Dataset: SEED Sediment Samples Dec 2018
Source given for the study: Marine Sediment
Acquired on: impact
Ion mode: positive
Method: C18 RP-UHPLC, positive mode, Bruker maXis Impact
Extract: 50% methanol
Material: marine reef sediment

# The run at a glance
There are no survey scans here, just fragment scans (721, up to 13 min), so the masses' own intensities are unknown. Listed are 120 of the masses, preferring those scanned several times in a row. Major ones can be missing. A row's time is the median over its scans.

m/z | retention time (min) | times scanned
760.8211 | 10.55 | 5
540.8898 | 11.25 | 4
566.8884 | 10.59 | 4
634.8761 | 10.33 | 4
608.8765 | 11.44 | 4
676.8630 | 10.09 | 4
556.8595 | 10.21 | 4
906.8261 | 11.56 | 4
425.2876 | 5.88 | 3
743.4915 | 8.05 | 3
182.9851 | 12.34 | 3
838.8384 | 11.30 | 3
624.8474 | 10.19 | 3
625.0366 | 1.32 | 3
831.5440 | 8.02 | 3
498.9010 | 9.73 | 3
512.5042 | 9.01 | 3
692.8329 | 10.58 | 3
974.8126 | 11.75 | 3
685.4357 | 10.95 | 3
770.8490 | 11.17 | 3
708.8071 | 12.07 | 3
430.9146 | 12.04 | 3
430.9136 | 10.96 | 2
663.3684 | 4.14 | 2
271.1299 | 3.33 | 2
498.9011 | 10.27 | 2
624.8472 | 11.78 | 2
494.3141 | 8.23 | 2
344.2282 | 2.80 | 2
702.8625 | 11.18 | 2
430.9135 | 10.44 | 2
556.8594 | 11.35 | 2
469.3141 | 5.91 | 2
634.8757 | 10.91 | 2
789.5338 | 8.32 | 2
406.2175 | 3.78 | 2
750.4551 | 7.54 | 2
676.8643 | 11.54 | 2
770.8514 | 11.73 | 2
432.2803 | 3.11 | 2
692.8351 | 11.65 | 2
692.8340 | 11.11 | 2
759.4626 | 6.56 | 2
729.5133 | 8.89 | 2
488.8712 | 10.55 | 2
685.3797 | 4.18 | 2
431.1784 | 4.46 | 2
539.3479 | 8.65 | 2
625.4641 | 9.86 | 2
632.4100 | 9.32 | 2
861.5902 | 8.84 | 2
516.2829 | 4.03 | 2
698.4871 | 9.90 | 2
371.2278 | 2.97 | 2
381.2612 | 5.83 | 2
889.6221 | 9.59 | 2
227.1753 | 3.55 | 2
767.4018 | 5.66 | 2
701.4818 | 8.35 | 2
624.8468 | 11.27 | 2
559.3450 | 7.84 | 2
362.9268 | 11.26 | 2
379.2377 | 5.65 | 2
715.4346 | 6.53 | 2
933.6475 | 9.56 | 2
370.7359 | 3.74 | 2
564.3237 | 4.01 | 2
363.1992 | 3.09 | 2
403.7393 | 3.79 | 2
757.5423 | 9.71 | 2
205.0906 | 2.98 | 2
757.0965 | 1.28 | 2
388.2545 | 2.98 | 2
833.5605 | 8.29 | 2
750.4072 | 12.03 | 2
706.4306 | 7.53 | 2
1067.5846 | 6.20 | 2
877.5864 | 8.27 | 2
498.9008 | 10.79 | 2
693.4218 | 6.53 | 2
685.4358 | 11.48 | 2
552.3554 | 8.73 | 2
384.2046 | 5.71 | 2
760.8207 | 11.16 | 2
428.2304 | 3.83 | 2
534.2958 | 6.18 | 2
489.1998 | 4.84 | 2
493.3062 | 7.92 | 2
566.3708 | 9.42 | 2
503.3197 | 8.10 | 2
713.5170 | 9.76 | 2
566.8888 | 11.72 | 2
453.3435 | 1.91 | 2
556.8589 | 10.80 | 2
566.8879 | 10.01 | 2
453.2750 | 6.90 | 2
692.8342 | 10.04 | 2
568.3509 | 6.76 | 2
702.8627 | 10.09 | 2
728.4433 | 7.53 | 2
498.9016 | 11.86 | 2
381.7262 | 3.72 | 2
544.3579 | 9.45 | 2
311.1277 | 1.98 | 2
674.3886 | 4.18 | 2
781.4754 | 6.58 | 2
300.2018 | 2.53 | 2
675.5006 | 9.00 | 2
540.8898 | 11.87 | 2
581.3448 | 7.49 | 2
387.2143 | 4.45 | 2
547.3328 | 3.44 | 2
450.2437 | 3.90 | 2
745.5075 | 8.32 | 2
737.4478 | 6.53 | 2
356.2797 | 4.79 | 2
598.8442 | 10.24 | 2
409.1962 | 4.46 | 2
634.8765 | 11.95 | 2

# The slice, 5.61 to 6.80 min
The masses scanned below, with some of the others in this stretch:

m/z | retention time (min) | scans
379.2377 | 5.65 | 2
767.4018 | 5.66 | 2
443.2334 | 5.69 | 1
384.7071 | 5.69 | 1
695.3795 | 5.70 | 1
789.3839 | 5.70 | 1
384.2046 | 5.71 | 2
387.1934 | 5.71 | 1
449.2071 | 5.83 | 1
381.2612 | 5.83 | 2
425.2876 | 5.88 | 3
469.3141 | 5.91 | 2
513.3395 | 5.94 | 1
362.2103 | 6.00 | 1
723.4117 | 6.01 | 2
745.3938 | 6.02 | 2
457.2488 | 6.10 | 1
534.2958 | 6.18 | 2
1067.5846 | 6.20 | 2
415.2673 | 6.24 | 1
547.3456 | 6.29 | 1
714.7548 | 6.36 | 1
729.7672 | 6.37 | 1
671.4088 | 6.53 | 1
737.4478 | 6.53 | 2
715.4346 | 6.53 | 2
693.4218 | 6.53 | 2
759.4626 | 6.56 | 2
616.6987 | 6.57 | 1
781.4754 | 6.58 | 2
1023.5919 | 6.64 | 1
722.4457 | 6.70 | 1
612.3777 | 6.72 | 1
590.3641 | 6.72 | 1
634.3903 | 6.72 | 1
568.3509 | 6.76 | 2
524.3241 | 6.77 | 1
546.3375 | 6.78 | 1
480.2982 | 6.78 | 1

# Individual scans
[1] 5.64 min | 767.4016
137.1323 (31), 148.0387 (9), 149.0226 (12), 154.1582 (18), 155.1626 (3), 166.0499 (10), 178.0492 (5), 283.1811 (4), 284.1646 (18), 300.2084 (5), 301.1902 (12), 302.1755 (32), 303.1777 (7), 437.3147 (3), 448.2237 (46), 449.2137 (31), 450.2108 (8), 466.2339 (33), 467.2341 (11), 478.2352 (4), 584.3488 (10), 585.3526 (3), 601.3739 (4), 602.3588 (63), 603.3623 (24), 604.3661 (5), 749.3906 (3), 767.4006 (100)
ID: C44H55N4O8+; most likely C44H54N4O8 as [M+H]+. No structure assigned. Confidence 0.81.
Assigned peaks: 137.1323: C10H17+; 148.0387: C8H6NO2+; 149.0226: C8H5O3+; 154.1582: C10H20N+; 166.0499: C8H8NO3+; 178.0492: C9H8NO3+; 283.1811: C18H23N2O+; 284.1646: C18H22NO2+; 301.1902: C18H25N2O2+; 302.1755: C18H24NO3+; 437.3147: C28H41N2O2+; 449.2137: C22H31N3O7+•; 450.2108: C23H32NO8+; 466.2339: C26H32N3O5+; 467.2341: C30H31N2O3+; 602.3588: C36H48N3O5+ (C8H7NO3 lost); 749.3906: C44H53N4O7+ (H2O lost); 767.4006: C44H55N4O8+ (precursor)

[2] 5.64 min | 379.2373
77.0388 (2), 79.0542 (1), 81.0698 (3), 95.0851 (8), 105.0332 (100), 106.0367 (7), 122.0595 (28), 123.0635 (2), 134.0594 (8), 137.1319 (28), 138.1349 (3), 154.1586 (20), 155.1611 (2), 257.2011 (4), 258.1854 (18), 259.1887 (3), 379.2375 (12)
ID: [M+H]+ of C24H30N2O2; best candidate, uncertain: N-[(5-benzamido-1,3,3-trimethylcyclohexyl)methyl]benzamide, CC1(C)CC(NC(=O)c2ccccc2)CC(C)(CNC(=O)c2ccccc2)C1. Confidence 0.65. Class: Benzene and substituted derivatives.
Ranked candidates for C24H30N2O2 [M+H]+: 0.65 N-[(5-benzamido-1,3,3-trimethylcyclohexyl)methyl]benzamide, CC1(C)CC(NC(=O)c2ccccc2)CC(C)(CNC(=O)c2ccccc2)C1; 0.04 N-[4-(2-benzamidopropan-2-yl)-1-methylcyclohexyl]benzamide, CC1(NC(=O)c2ccccc2)CCC(C(C)(C)NC(=O)c2ccccc2)CC1; 0.31 something else
Assigned peaks: 95.0851: C7H11+; 105.0332: C7H5O+; 122.0595: C7H8NO+; 134.0594: C8H8NO+; 137.1319: C10H17+; 154.1586: C10H20N+; 258.1854: C17H24NO+ (C7H7NO lost); 379.2375: C24H31N2O2+ (precursor)

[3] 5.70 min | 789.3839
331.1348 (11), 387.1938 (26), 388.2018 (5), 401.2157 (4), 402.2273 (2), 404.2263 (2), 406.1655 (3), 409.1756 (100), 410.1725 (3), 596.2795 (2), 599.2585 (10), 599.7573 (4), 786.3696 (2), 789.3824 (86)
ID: Comes out with scan 1, and the two masses fit one molecule, C44H54N4O8, as [M+H]+ there and [M+Na]+ here. That would make the ion C44H54N4NaO8+.

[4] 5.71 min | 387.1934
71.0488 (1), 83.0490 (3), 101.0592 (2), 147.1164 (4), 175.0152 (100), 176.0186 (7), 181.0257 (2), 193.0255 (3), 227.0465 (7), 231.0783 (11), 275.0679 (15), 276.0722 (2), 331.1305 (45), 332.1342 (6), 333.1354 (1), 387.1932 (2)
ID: Ion formula probably C19H32O6P+. Confidence 0.66.
Ranked candidates for C19H31O6P [M+H]+: 0.18 CC(C)(C)c1ccc(OP2(=O)OCC(CO)(CO)CO2)c(C(C)(C)C)c1 (in silico); 0.82 something else
Assigned peaks: 147.1164: C11H15+; 175.0152: C6H8O4P+; 227.0465: C10H12O4P+ (C9H20O2 lost); 231.0783: C10H16O4P+ (C9H16O2 lost); 275.0679: C11H16O6P+ (C8H16 lost); 331.1305: C15H24O6P+ (C4H8 lost); 387.1932: C19H32O6P+ (precursor)

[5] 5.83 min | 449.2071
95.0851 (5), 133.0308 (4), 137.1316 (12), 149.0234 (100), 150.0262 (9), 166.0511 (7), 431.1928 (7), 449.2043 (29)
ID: Ion formula probably C26H29N2O5+. Confidence 0.82.
Assigned peaks: 95.0851: C7H11+; 137.1316: C10H17+; 149.0234: C8H5O3+; 449.2043: C26H29N2O5+ (precursor)

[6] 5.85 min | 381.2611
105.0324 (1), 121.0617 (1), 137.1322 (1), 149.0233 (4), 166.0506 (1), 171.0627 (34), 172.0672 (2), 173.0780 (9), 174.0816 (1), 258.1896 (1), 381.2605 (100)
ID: Ranked ion formulas (unconfirmed): C20H38NaO5+, score 0.17.

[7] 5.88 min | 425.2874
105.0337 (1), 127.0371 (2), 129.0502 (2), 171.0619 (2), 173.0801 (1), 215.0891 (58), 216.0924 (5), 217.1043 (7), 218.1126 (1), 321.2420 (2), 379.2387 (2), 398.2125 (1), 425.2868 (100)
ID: C22H42NaO6+; most likely C22H42O6 as [M+Na]+. No structure assigned. Confidence 0.75.
Assigned peaks: 215.0891: C8H16NaO5+; 217.1043: C8H18NaO5+; 425.2868: C22H42NaO6+ (precursor)

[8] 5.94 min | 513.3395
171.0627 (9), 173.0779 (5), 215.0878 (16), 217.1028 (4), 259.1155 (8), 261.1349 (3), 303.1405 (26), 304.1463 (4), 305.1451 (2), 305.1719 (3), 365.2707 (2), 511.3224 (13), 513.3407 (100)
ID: Ion formula probably C26H50NaO8+. Confidence 0.69.
Assigned peaks: 171.0627: C6H12NaO4+; 173.0779: C6H14NaO4+; 215.0878: C8H16NaO5+; 259.1155: C10H20NaO6+; 303.1405: C12H24NaO7+; 513.3407: C26H50NaO8+ (precursor)

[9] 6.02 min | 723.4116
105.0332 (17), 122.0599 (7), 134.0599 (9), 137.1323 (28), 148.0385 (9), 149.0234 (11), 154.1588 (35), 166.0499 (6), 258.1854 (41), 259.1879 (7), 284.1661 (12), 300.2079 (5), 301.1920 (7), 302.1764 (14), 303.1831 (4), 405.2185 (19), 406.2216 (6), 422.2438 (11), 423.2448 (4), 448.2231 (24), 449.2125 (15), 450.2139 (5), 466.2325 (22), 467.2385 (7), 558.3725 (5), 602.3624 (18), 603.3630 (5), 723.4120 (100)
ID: C43H55N4O6+; most likely C43H54N4O6 as [M+H]+. No structure assigned. Confidence 0.80.
Assigned peaks: 105.0332: C7H5O+; 122.0599: C7H8NO+; 134.0599: C8H8NO+; 137.1323: C10H17+; 148.0385: C8H6NO2+; 149.0234: C8H5O3+; 154.1588: C10H20N+; 166.0499: C8H8NO3+; 258.1854: C17H24NO+; 300.2079: C20H28O2+•; 302.1764: C21H22N2+•; 405.2185: C28H27N3+•; 422.2438: C25H32N3O3+; 448.2231: C26H30N3O4+; 466.2325: C26H32N3O5+; 558.3725: C40H48NO+ (C3H7N3O5 lost); 602.3624: C41H48NO3+ (C2H7N3O3 lost); 723.4120: C43H55N4O6+ (precursor)

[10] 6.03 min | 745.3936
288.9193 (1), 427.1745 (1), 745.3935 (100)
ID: Comes out with scan 9, and the two masses fit one molecule, C43H54N4O6, as [M+H]+ there and [M+Na]+ here. So this ion is probably C43H54N4NaO6+.

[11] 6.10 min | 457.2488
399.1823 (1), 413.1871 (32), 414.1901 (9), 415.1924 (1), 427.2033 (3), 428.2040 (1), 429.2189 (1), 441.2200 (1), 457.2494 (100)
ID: Composition C29H33N2O3+; not identified further. A better scan would help confirm this.

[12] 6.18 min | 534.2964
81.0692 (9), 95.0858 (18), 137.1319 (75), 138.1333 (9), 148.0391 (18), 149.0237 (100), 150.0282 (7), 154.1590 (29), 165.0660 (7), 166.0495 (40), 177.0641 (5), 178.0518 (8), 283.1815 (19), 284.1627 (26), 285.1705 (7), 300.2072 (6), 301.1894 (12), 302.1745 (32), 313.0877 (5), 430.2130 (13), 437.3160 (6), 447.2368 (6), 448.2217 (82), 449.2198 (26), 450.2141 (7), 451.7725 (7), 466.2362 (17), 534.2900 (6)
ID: By mass alone: 154.1590 C10H20N+, 137.1319 C10H17+, 95.0858 C7H11+, 81.0692 C6H9+.

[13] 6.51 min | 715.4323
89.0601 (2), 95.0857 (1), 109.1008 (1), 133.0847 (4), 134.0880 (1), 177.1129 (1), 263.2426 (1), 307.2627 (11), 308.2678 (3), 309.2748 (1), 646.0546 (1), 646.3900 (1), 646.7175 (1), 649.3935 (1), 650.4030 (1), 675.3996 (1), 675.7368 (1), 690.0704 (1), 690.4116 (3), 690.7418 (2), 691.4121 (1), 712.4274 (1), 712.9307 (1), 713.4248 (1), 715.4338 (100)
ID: By mass alone: 109.1008 C8H13+, 89.0601 C4H9O2+.

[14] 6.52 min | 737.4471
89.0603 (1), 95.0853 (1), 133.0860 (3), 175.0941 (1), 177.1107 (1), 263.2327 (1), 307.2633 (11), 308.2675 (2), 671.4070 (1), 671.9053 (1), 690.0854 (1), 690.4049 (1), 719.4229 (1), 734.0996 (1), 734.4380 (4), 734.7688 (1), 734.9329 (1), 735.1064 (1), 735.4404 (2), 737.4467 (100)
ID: By mass alone: 133.0860 C6H13O3+, 95.0853 C7H11+.

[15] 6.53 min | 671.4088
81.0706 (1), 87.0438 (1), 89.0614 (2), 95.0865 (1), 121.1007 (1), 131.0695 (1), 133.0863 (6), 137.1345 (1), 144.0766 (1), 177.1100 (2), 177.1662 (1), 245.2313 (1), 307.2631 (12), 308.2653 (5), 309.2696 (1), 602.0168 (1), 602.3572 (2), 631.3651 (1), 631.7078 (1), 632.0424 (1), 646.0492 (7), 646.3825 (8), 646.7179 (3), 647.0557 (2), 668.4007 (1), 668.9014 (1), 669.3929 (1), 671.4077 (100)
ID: By mass alone: 144.0766 C5H10N3O2+, 133.0863 C6H13O3+, 121.1007 C9H13+, 87.0438 C4H7O2+.

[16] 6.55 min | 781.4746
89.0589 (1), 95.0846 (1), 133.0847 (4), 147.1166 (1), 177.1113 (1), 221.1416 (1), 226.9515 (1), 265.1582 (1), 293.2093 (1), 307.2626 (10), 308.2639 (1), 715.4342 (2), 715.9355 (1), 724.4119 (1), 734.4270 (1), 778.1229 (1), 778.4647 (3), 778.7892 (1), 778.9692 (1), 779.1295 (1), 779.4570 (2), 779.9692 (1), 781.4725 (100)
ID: Ion formula probably C42H69O13+. A better scan would help confirm this. Confidence 0.73.
Assigned peaks: 89.0589: C4H9O2+; 95.0846: C7H11+; 147.1166: C11H15+; 177.1113: C8H17O4+; 265.1582: C19H21O+; 307.2626: C20H35O2+; 781.4725: C42H69O13+ (precursor)

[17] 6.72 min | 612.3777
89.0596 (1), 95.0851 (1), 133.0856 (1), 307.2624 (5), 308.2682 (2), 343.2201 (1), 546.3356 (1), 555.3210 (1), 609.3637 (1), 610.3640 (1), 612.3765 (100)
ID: By mass alone: 133.0856 C6H13O3+, 95.0851 C7H11+, 89.0596 C4H9O2+.

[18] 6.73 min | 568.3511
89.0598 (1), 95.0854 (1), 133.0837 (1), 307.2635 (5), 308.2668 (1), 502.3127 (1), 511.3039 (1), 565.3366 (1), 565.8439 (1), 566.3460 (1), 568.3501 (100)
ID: By mass alone: 95.0854 C7H11+, 89.0598 C4H9O2+.

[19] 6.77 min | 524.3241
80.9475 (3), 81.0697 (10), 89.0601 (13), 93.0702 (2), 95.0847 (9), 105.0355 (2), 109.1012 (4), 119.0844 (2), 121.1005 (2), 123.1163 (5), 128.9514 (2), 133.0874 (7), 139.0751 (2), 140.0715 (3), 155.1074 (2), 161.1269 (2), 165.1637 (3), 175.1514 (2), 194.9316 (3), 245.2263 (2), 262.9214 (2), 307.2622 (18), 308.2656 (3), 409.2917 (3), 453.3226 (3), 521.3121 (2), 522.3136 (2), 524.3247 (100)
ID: By mass alone: 165.1637 C12H21+, 123.1163 C9H15+, 121.1005 C9H13+, 109.1012 C8H13+, 93.0702 C7H9+, 89.0601 C4H9O2+, 81.0697 C6H9+.

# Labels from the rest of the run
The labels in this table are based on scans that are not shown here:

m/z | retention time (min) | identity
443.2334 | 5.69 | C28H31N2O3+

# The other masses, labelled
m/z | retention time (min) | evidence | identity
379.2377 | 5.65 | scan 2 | tentatively N-[(5-benzamido-1,3,3-trimethylcyclohexyl)methyl]benzamide, C24H30N2O2 [M+H]+, usually a lab contaminant
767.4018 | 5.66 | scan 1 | probably C44H54N4O8 [M+H]+
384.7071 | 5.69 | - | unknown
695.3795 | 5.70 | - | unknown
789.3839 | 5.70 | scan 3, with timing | probably [M+Na]+ of the molecule that gives 767.4018 (C44H54N4O8)
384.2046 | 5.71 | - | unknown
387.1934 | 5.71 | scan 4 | tentatively C19H32O6P+
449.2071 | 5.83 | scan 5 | tentatively C26H29N2O5+
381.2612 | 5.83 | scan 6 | unknown
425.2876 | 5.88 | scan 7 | probably C22H42O6 [M+Na]+
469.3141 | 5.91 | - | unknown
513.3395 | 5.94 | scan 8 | tentatively C26H50NaO8+
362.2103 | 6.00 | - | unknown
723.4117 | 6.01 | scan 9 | probably C43H54N4O6 [M+H]+
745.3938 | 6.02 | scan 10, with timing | probably [M+Na]+ of the molecule that gives 723.4117 (C43H54N4O6)
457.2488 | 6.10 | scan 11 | probably C29H33N2O3+
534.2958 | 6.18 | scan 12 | unknown
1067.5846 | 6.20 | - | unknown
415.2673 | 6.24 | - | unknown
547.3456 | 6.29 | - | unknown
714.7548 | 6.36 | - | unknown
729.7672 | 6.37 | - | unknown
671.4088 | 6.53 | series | likely an ethoxylated polymer, one of a series with steps of C2H4O
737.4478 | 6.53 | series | likely an ethoxylated polymer, one of a series with steps of C2H4O
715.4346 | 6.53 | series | likely an ethoxylated polymer, one of a series with steps of C2H4O
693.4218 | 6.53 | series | likely an ethoxylated polymer, one of a series with steps of C2H4O
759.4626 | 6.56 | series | likely an ethoxylated polymer, one of a series with steps of C2H4O
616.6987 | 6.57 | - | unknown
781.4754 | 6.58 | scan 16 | tentatively C42H69O13+, in a PEG-type series, so probably a contaminant
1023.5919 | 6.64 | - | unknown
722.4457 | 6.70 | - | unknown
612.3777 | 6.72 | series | likely an ethoxylated polymer, one of a series with steps of C2H4O
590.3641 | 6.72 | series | likely an ethoxylated polymer, one of a series with steps of C2H4O
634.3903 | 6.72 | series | likely an ethoxylated polymer, one of a series with steps of C2H4O
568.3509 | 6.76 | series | likely an ethoxylated polymer, one of a series with steps of C2H4O
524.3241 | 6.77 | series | likely an ethoxylated polymer, one of a series with steps of C2H4O
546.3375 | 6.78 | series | likely an ethoxylated polymer, one of a series with steps of C2H4O
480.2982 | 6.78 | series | likely an ethoxylated polymer, one of a series with steps of C2H4O

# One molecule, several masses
- At 5.66 min, 2 masses probably come from one molecule, C44H54N4O8: 767.4018 [M+H]+ and 789.3839 [M+Na]+.
- At 6.01 min, 2 masses probably come from one molecule, C43H54N4O6: 723.4117 [M+H]+ and 745.3938 [M+Na]+.